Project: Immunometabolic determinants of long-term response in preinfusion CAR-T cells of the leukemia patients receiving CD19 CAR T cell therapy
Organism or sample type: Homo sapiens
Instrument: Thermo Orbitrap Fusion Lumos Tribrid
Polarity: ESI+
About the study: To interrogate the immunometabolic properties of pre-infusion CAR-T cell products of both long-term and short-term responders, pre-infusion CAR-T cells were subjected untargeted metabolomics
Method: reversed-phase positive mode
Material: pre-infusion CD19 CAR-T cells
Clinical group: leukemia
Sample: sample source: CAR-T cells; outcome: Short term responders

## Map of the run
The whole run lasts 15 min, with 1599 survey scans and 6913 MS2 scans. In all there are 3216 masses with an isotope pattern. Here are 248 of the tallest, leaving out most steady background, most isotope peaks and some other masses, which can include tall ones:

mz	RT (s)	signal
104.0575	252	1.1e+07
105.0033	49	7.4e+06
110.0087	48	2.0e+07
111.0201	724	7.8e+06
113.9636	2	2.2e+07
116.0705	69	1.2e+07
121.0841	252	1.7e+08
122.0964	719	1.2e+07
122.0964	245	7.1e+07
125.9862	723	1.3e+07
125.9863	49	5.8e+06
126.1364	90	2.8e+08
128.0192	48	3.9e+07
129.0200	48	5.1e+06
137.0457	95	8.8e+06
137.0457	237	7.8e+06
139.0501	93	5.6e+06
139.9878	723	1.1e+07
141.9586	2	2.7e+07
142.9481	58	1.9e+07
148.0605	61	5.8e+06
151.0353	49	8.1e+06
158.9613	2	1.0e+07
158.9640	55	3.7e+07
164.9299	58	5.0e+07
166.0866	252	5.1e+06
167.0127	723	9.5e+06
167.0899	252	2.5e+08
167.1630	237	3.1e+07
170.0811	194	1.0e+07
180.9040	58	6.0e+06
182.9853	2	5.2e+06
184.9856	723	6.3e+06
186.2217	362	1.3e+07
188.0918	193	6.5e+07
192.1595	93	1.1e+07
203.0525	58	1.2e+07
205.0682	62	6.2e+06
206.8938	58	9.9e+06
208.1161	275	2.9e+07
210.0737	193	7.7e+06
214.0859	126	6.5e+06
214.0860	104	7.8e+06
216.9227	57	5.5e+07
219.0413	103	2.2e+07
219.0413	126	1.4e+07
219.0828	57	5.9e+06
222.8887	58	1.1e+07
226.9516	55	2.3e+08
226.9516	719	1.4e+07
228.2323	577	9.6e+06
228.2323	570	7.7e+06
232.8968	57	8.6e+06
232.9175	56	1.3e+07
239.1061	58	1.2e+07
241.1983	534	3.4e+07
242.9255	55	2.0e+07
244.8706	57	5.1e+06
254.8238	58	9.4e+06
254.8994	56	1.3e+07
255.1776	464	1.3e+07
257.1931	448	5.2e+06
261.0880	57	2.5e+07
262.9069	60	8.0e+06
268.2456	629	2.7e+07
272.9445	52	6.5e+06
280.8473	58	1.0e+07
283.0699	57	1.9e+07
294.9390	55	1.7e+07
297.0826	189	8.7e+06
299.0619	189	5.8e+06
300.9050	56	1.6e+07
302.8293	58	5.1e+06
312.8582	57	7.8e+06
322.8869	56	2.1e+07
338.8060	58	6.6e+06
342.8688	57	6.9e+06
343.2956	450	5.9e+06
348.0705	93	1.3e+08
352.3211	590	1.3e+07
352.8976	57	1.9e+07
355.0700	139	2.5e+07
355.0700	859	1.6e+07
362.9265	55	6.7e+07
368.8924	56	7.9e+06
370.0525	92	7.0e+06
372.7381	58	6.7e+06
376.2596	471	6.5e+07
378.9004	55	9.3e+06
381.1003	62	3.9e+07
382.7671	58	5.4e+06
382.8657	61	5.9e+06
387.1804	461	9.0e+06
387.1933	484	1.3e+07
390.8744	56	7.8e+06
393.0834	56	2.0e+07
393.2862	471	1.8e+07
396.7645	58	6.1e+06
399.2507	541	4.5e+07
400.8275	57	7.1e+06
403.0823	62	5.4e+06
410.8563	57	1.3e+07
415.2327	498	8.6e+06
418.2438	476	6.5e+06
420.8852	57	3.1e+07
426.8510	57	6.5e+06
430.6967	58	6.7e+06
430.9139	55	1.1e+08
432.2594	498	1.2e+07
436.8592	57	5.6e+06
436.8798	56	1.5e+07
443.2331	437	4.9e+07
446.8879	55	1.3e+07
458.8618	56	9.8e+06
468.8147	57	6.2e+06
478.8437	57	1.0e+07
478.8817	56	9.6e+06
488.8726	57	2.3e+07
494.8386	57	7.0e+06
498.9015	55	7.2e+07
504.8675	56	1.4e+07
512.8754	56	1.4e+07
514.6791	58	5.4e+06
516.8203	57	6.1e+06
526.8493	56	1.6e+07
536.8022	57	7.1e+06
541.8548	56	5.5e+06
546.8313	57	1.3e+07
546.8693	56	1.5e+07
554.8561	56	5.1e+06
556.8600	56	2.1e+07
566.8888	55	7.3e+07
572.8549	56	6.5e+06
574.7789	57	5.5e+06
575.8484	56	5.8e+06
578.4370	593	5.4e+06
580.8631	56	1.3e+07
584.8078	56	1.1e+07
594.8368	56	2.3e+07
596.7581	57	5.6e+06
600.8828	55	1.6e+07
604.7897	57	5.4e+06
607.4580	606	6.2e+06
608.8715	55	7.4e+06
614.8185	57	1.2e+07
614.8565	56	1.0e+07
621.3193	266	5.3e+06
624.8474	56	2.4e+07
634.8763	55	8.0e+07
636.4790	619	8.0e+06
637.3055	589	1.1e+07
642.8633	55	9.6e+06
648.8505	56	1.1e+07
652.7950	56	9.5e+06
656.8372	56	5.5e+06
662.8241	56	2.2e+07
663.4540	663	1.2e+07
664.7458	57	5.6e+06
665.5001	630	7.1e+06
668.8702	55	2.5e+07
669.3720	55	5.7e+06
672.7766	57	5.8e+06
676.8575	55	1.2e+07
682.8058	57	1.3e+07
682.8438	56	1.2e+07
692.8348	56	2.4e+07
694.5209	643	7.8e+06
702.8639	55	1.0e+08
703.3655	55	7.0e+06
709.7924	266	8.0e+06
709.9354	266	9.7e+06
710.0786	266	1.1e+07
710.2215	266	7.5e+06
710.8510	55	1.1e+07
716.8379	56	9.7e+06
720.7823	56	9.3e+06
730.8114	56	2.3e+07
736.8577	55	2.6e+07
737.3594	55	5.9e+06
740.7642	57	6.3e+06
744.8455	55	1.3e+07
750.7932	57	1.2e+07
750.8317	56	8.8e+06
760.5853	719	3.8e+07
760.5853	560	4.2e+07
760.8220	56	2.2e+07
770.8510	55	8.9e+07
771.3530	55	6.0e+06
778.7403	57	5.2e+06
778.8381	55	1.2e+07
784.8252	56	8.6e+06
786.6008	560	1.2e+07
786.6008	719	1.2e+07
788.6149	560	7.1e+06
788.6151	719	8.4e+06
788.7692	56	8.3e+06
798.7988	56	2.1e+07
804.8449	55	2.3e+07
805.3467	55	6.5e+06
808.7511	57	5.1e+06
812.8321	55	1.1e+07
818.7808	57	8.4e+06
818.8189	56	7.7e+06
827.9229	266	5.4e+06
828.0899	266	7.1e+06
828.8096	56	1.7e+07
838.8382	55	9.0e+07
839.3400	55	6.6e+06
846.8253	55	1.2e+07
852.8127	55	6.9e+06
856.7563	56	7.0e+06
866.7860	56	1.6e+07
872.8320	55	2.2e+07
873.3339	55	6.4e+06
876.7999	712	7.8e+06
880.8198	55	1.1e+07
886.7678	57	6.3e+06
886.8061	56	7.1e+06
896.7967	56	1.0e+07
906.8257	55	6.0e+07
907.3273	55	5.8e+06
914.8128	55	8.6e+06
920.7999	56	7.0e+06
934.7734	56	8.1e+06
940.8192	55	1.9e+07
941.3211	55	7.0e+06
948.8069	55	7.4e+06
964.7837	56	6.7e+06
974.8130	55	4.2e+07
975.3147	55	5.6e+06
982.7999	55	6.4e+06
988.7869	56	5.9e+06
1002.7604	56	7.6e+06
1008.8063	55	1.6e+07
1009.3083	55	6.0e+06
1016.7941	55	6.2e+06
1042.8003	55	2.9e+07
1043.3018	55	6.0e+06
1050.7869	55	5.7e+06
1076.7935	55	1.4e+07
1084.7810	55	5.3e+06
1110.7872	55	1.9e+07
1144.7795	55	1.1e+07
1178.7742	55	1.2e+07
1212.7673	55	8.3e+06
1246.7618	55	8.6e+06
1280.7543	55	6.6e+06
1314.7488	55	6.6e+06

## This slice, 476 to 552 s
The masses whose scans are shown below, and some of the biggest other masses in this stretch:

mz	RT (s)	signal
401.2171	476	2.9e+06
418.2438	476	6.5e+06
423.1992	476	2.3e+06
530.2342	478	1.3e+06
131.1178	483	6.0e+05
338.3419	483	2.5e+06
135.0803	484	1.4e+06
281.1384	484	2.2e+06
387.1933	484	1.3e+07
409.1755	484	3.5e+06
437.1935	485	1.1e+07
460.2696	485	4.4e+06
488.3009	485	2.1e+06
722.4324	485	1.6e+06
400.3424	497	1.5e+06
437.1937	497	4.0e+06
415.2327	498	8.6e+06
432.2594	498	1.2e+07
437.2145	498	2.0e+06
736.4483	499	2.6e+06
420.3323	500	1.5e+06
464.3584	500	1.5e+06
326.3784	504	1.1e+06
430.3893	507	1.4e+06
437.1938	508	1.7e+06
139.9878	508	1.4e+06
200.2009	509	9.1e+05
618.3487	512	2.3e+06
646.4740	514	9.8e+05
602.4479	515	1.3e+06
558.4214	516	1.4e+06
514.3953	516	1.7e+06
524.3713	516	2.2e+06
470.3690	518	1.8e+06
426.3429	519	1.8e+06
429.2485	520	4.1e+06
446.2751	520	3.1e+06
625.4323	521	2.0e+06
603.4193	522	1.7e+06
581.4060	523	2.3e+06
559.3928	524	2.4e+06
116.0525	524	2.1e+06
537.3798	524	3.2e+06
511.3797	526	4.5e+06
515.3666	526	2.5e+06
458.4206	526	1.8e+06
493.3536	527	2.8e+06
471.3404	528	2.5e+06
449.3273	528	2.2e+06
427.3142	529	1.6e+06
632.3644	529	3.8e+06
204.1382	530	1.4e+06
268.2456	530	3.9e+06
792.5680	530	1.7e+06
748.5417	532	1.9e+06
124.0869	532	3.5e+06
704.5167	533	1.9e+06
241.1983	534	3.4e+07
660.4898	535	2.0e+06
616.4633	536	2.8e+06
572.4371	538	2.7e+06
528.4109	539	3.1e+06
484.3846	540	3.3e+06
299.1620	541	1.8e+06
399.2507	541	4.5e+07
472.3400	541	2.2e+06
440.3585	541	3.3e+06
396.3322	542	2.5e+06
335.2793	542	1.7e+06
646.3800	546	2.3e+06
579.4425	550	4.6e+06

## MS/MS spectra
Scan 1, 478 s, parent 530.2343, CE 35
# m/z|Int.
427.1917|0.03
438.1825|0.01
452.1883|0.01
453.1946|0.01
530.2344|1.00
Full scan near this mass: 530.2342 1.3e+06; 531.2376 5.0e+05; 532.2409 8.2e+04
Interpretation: Peaks explained: 452.1883 C30H22N5+, 427.1917 C29H23N4+. Ion formula probably C36H28N5+. (p = 0.51).
Ranked candidates for C36H28N5 [M]+: 2-N,3-N,7-N,5-tetraphenylphenazin-5-ium-2,3,7-triamine, c1ccc(Nc2ccc3nc4cc(Nc5ccccc5)c(Nc5ccccc5)cc4[n+](-c4ccccc4)c3c2)cc1, p=0.62 | none of these, p=0.38

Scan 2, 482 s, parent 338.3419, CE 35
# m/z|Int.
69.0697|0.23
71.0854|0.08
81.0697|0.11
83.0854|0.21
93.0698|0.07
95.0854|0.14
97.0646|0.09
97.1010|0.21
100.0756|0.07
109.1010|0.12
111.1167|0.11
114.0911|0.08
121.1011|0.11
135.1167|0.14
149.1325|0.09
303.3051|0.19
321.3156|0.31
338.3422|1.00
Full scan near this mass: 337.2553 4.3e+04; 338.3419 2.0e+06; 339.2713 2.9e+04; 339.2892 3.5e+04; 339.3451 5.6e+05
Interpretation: Fragments: 321.3156 C22H41O+, 69.0697 C5H9+. C22H44NO+; most likely C22H43NO as [M+H]+. No structure assigned. (p = 0.96)

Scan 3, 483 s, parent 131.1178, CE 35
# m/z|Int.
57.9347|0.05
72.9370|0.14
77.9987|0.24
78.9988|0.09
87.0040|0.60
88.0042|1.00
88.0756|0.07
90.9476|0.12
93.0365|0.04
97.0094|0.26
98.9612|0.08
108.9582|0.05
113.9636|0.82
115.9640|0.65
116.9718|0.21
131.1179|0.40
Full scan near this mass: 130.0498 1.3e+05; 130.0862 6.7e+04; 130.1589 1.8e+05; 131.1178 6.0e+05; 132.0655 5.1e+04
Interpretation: Ion formula probably C6H15N2O+. Possibly formed in the source. Some main peaks are unassigned, so the spectrum may be mixed.

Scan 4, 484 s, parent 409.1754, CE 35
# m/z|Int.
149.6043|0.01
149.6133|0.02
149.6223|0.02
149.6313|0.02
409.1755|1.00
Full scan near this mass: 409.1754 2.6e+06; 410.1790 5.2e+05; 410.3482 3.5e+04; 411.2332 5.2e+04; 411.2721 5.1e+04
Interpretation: Ion formula probably C21H26N2NaO5+. This ion alone may not settle the call.

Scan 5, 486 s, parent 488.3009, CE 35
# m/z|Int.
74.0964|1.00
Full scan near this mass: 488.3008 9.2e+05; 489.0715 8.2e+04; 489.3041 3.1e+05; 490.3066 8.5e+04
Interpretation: Ion formula probably C28H42NO6+. (p = 0.77)

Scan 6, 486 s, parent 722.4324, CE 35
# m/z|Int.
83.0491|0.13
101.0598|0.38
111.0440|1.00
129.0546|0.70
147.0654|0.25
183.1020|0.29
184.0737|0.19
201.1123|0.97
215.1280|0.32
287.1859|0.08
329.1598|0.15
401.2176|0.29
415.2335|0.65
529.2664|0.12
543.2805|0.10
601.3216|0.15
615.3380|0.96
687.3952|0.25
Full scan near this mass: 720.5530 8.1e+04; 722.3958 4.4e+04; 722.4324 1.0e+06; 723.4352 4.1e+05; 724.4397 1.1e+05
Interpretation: Assigned ions: 415.2335 C21H35O8+, 201.1123 C10H17O4+, 129.0546 C6H9O3+, 111.0440 C6H7O2+. Ion formula probably C35H64NO14+. (p = 0.54)

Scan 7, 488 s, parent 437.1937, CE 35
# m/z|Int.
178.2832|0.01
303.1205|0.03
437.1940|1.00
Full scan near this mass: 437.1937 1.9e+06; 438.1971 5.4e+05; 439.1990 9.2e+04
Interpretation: Ion formula C24H30NaO6+; adduct and structure open. This scan alone may not settle the call. (p = 0.91).
Ranked candidates for C24H30O6 [M+Na]+: Dimethyldibenzylidene sorbitol, Cc1ccc(C2OC3COC(c4ccc(C)c(C)c4)OC3C(C(O)CO)O2)cc1C, p=0.19 | CCc1ccc(C2OC3COC(c4ccc(CC)cc4)OC3C(C(O)CO)O2)cc1, p=0.11 | none of these, p=0.70

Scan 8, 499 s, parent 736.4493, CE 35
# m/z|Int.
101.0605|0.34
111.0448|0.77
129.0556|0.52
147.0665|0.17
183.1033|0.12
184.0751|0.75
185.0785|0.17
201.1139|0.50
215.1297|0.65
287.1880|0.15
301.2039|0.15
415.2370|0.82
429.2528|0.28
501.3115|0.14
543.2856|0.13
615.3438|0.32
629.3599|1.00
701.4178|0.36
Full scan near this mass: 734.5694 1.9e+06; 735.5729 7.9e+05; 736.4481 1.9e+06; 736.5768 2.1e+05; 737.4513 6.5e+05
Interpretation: Fragments with one fitting formula: 147.0665 C7H7N4+.

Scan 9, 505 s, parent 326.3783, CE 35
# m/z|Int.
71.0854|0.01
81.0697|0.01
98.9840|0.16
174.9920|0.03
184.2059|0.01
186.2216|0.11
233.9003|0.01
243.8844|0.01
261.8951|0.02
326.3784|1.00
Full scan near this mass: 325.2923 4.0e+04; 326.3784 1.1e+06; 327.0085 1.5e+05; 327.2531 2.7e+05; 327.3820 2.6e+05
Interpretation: Assigned product ions: 186.2216 C12H28N+, 184.2059 C12H26N+, 71.0854 C5H11+. Ion formula C22H48N+; adduct and structure open.

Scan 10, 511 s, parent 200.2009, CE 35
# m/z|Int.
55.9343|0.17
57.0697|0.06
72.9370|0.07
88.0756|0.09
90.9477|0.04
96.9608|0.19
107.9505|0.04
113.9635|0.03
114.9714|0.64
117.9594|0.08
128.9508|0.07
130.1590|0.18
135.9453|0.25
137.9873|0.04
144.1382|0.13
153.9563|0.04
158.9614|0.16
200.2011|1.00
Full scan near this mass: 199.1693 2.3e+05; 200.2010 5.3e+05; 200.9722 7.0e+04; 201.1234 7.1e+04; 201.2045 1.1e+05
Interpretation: Assigned product ions: 144.1382 C8H18NO+, 130.1590 C8H20N+, 88.0756 C4H10NO+, 57.0697 C4H9+. C12H26NO+; most likely C12H25NO as [M+H]+. No structure assigned. Some main peaks are unassigned, so the spectrum may be mixed.

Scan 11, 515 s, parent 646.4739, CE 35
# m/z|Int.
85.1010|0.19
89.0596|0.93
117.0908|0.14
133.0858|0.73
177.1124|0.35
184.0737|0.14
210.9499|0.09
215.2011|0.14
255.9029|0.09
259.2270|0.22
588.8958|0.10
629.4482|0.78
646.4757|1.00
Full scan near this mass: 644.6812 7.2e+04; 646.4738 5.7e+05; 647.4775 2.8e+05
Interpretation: Fragment formulas: 629.4482 C31H65O12+, 259.2270 C15H31O3+, 177.1124 C8H17O4+, 133.0858 C6H13O3+, 89.0596 C4H9O2+, 85.1010 C6H13+. [M+NH4]+ of C31H64O12; best candidate, uncertain: CCCCCCCCCOCCOCCOCCOCCOCCOCCOCCOCCOCCOCCOCCO. (p = 0.50).
Ranked candidates for C31H64O12 [M+NH4]+: CCCCCCCCCOCCOCCOCCOCCOCCOCCOCCOCCOCCOCCOCCO, p=0.50 | none of these, p=0.50

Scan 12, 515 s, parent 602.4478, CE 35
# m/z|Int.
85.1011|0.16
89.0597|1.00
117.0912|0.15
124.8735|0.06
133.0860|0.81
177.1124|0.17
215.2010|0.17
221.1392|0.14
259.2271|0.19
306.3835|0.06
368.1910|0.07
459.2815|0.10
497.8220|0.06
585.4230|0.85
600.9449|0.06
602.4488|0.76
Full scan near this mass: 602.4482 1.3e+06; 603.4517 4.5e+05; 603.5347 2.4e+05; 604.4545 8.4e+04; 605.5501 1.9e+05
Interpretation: Fragments: 259.2271 C15H31O3+, 133.0860 C6H13O3+, 89.0597 C4H9O2+. [M+NH4]+ of C29H60O11; best candidate, uncertain: CCCCCCCCCOCCOCCOCCOCCOCCOCCOCCOCCOCCOCCO. (p = 0.64).
Ranked candidates for C29H60O11 [M+NH4]+: CCCCCCCCCOCCOCCOCCOCCOCCOCCOCCOCCOCCOCCO, p=0.64 | none of these, p=0.36

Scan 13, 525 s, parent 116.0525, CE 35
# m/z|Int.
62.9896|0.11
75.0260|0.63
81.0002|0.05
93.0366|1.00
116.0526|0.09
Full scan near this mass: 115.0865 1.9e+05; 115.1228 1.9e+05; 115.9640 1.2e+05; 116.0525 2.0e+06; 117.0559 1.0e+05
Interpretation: Likely aluminium adduct ion: AlC3H9N2O+. (p = 0.74)

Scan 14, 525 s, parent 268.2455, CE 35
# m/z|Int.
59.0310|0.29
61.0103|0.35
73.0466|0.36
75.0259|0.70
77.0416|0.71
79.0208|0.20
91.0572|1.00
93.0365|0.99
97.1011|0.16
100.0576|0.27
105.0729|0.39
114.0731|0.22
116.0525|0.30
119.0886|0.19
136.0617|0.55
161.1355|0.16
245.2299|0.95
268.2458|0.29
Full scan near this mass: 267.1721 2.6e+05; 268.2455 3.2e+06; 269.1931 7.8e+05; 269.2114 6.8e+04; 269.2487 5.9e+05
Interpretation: Unassigned.

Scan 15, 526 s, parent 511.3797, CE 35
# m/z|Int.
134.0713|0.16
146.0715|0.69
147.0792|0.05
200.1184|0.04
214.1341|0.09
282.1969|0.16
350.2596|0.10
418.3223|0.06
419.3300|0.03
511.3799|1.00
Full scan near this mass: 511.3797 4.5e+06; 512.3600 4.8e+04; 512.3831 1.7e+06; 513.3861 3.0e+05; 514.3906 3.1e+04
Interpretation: Ranked ion formulas (unconfirmed): C34H47N4+, score 0.17. Fragments with one fitting formula: 146.0715 C8H8N3+, 134.0713 C7H8N3+.

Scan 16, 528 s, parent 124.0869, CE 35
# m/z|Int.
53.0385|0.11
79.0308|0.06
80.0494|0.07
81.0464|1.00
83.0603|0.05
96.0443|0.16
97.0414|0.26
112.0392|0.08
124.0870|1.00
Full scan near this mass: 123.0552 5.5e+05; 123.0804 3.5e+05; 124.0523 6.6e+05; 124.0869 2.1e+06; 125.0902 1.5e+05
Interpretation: Assigned ions: 83.0603 C4H7N2+, 80.0494 C5H6N+, 53.0385 C4H5+. C6H10N3+; most likely C6H9N3 as [M+H]+. No structure assigned.

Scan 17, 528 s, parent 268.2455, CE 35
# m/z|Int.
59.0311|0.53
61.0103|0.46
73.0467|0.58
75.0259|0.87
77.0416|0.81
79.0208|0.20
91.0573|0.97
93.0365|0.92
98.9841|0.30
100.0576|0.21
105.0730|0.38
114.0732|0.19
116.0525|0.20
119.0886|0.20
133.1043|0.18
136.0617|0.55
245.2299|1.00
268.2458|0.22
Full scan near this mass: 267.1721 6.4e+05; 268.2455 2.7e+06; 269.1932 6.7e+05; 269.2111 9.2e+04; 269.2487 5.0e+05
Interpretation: No confident match or formula.

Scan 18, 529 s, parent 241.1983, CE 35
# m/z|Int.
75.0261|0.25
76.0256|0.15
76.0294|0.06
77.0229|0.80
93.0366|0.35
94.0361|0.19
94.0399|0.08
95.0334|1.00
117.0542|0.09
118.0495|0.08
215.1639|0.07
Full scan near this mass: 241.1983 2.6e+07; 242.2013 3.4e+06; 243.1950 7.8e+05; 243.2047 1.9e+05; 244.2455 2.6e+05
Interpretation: No confident match or formula.

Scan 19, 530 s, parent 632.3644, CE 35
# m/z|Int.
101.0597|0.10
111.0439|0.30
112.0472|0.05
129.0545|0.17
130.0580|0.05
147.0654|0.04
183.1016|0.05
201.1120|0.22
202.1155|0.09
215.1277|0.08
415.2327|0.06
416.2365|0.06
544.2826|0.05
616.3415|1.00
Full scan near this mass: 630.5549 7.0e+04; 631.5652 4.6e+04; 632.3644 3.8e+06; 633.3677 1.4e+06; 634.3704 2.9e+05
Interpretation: Fragments with one fitting formula: 129.0545 C6H9O3+, 111.0439 C6H7O2+, 101.0597 C5H9O2+.

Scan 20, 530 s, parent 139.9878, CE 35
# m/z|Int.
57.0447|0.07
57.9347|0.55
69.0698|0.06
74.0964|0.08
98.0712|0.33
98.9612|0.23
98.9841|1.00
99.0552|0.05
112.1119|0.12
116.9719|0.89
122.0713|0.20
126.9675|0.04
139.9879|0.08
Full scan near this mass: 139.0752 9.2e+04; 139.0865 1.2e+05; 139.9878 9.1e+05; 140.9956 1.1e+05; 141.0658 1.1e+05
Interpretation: Likely inorganic or metal-containing ion. This scan alone may not settle the call. (p = 0.78)

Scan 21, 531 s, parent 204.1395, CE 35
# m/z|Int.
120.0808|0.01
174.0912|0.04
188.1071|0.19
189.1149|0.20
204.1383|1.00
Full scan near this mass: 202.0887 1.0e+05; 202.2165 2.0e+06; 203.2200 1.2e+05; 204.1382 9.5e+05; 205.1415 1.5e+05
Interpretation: Assigned ions: 188.1071 C12H14NO+, 174.0912 C11H12NO+, 120.0808 C8H10N+. C13H18NO+; most likely C13H17NO as [M+H]+. No structure assigned. (p = 0.86)

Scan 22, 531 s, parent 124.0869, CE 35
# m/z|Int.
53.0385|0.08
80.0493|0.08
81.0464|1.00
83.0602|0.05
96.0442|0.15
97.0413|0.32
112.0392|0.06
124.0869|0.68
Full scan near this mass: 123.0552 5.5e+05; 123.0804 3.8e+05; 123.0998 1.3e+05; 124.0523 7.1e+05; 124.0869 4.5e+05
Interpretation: C6H10N3+; most likely C6H9N3 as [M+H]+. No structure assigned. The spectrum may be mixed.

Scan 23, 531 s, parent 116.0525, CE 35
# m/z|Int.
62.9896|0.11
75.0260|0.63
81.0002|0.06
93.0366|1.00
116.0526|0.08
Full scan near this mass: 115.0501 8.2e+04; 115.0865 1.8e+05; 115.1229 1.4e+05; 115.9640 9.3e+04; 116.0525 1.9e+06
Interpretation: Likely aluminium adduct ion: AlC3H9N2O+. (p = 0.74)

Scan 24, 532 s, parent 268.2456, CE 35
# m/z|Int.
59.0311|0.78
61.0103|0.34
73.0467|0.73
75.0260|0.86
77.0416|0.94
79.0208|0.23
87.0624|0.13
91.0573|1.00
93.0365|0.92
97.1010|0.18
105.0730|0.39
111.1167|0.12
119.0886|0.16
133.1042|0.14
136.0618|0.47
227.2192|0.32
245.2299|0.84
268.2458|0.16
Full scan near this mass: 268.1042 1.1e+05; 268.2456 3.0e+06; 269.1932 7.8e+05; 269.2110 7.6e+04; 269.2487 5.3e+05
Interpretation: No annotation.

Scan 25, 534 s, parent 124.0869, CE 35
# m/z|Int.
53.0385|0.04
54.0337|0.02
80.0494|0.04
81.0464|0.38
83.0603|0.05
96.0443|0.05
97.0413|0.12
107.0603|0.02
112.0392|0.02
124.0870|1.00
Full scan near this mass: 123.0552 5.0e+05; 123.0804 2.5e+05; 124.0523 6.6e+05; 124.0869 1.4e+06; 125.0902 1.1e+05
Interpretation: Assigned ions: 107.0603 C6H7N2+, 83.0603 C4H7N2+, 80.0494 C5H6N+, 53.0385 C4H5+. C6H10N3+; most likely C6H9N3 as [M+H]+. No structure assigned.

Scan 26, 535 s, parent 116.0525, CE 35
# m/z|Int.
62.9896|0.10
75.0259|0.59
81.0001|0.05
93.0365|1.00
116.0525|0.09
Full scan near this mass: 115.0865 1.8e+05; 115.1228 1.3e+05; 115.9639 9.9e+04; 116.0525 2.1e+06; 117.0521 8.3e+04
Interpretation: Likely aluminium adduct ion: AlC3H9N2O+. (p = 0.74)

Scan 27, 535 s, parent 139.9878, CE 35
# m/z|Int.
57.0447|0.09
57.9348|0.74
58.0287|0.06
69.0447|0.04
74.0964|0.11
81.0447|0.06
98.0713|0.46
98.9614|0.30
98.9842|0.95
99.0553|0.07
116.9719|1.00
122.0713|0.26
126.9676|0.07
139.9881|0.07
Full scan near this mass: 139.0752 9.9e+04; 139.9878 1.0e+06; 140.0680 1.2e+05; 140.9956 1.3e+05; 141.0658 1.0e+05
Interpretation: Likely inorganic or metal-containing ion. This scan alone may not settle the call. (p = 0.78)

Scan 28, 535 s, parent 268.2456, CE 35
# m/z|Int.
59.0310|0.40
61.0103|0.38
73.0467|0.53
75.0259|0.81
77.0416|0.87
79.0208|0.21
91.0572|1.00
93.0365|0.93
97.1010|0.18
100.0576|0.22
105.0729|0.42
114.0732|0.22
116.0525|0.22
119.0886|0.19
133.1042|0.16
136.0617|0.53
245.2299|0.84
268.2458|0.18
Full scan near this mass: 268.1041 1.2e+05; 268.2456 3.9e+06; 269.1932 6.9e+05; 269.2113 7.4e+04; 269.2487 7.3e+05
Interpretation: No confident match or formula.

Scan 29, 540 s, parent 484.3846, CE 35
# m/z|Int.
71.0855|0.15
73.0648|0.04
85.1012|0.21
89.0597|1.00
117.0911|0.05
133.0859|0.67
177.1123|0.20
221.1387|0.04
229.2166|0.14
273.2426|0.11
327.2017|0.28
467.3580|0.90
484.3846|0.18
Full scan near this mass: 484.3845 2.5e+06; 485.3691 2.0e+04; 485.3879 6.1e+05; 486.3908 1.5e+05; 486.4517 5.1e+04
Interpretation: Assigned ions: 467.3580 C24H51O8+, 327.2017 C14H31O8+, 177.1123 C8H17O4+, 133.0859 C6H13O3+, 89.0597 C4H9O2+, 85.1012 C6H13+. [M+NH4]+ of C24H50O8; a weak lead is CCCCCCCCCCOCCOCCOCCOCCOCCOCCOCCO or something close to it. (p = 0.53).
Ranked candidates for C24H50O8 [M+NH4]+: CCCCCCCCCCOCCOCCOCCOCCOCCOCCOCCO, p=0.39 | none of these, p=0.61

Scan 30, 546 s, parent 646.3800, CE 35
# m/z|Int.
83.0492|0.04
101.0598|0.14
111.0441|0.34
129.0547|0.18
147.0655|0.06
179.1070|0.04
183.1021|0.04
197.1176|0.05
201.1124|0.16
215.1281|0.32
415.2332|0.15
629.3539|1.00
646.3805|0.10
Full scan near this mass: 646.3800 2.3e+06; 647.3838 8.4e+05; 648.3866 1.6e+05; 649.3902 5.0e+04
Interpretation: Ranked ion formulas (unconfirmed): C32H56NO12+, score 0.90. If right, neutral C32H52O12, [M+NH4]+. Assuming C32H56NO12+: peaks explained: 629.3539 C32H53O12+, 215.1281 C11H19O4+, 129.0547 C6H9O3+, 111.0441 C6H7O2+. Losses from the precursor: NH3 to 629.3539.

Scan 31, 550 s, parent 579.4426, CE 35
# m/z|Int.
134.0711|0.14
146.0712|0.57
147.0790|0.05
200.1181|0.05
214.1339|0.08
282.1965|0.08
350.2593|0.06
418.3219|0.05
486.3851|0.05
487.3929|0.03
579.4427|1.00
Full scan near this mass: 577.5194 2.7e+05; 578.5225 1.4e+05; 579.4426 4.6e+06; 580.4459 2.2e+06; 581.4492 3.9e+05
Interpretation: Ranked ion formulas (unconfirmed): C39H55N4+, score 0.08. Fragments with one fitting formula: 146.0712 C8H8N3+, 134.0711 C7H8N3+.

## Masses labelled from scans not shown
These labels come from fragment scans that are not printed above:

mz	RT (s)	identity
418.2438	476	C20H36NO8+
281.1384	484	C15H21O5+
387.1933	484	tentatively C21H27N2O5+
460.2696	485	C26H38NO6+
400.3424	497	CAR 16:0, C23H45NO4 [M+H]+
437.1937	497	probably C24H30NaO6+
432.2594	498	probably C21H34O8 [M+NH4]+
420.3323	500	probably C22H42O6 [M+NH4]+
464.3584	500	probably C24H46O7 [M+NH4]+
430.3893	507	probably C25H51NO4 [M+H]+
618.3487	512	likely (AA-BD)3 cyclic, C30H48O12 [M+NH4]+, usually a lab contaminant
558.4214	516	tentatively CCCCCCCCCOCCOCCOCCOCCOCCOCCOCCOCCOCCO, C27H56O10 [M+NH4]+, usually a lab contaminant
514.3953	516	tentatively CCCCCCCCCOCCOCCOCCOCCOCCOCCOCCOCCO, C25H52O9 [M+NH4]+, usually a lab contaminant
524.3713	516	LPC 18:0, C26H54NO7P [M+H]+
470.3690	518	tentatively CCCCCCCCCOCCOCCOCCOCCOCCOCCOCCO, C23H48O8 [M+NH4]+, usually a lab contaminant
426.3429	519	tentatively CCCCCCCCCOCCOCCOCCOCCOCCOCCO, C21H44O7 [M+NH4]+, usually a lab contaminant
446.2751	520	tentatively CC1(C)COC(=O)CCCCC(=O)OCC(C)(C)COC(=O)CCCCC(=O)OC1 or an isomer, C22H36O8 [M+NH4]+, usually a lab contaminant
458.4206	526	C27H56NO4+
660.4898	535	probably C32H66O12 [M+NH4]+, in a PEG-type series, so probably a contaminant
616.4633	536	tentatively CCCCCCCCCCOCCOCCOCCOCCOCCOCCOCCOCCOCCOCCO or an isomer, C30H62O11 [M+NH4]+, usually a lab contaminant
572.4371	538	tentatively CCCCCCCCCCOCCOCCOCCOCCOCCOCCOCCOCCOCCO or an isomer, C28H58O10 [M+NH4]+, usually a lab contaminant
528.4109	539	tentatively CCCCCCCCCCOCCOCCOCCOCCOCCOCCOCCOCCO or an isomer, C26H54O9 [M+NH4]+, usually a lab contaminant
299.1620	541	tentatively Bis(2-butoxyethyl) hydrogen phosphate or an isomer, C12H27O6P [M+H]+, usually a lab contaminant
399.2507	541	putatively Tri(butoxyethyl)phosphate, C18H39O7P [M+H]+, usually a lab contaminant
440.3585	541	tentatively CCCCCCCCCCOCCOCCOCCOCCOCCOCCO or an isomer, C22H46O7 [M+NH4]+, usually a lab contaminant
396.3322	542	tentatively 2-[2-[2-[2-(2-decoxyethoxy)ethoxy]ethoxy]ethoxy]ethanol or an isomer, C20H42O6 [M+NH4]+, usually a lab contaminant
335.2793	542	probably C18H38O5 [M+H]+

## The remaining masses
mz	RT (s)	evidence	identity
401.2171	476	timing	probably [M+H]+ of the molecule that gives 418.2438 (C20H32O8)
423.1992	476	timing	probably [M+Na]+ of the molecule that gives 418.2438 (C20H32O8)
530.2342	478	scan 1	tentatively C36H28N5+
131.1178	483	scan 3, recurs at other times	tentatively C6H15N2O+ (the spectrum may be mixed) (perhaps background, or a peak's tail)
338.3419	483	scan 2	probably C22H43NO [M+H]+
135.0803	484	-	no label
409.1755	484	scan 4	tentatively C21H26N2NaO5+
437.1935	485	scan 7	probably C24H30NaO6+
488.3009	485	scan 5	tentatively C28H42NO6+
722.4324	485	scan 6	tentatively C35H64NO14+
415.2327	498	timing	probably [M+H]+ of the molecule that gives 432.2594 (C21H34O8)
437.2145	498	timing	probably [M+Na]+ of the molecule that gives 432.2594 (C21H34O8)
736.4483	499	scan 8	no label
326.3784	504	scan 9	probably C22H48N+
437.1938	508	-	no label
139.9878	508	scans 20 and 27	probably an inorganic or metal-containing ion
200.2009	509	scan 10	probably C12H25NO [M+H]+ (the spectrum may be mixed)
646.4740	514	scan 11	tentatively CCCCCCCCCOCCOCCOCCOCCOCCOCCOCCOCCOCCOCCOCCO, C31H64O12 [M+NH4]+, usually a lab contaminant
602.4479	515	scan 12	tentatively CCCCCCCCCOCCOCCOCCOCCOCCOCCOCCOCCOCCOCCO, C29H60O11 [M+NH4]+, usually a lab contaminant
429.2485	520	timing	probably [M+H]+ of the molecule that gives 446.2751 (C22H36O8), usually a lab contaminant
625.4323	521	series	likely a PEG-type polymer or detergent, in a series 44.026 Da apart in neutral mass
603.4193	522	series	likely a PEG-type polymer or detergent, in a series 44.026 Da apart in neutral mass
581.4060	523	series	likely a PEG-type polymer or detergent, in a series 44.026 Da apart in neutral mass
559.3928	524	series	likely a PEG-type polymer or detergent, in a series 44.026 Da apart in neutral mass
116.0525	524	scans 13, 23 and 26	probably an aluminium adduct ion
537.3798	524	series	likely a PEG-type polymer or detergent, in a series 44.026 Da apart in neutral mass
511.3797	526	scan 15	no label
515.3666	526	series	likely a PEG-type polymer or detergent, in a series 44.026 Da apart in neutral mass
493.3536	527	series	likely a PEG-type polymer or detergent, in a series 44.026 Da apart in neutral mass
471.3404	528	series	likely a PEG-type polymer or detergent, in a series 44.026 Da apart in neutral mass
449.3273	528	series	likely a PEG-type polymer or detergent, in a series 44.026 Da apart in neutral mass
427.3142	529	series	likely a PEG-type polymer or detergent, in a series 44.026 Da apart in neutral mass
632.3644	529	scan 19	no label
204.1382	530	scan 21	probably C13H17NO [M+H]+
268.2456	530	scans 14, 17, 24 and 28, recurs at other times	no label (perhaps background, or a peak's tail)
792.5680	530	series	likely a PEG-type polymer or detergent, in a series 44.026 Da apart in neutral mass
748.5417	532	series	likely a PEG-type polymer or detergent, in a series 44.026 Da apart in neutral mass
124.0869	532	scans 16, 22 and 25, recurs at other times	probably C6H9N3 [M+H]+ (perhaps background, or a peak's tail)
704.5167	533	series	likely a PEG-type polymer or detergent, in a series 44.026 Da apart in neutral mass
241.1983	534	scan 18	no label
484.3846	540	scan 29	tentatively CCCCCCCCCCOCCOCCOCCOCCOCCOCCOCCO or an isomer, C24H50O8 [M+NH4]+, usually a lab contaminant
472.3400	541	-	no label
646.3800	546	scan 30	no label
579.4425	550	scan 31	no label

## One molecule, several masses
- At 476 s, 3 masses probably come from one molecule, C20H32O8: 418.2438 [M+NH4]+, 401.2171 [M+H]+ and 423.1992 [M+Na]+.
- At 498 s, 3 masses probably come from one molecule, C21H34O8: 432.2594 [M+NH4]+, 415.2327 [M+H]+ and 437.2145 [M+Na]+.
- At 520 s, 2 masses probably come from one molecule, tentatively CC1(C)COC(=O)CCCCC(=O)OCC(C)(C)COC(=O)CCCCC(=O)OC1 or an isomer (C22H36O8), usually a lab contaminant: 446.2751 [M+NH4]+ and 429.2485 [M+H]+.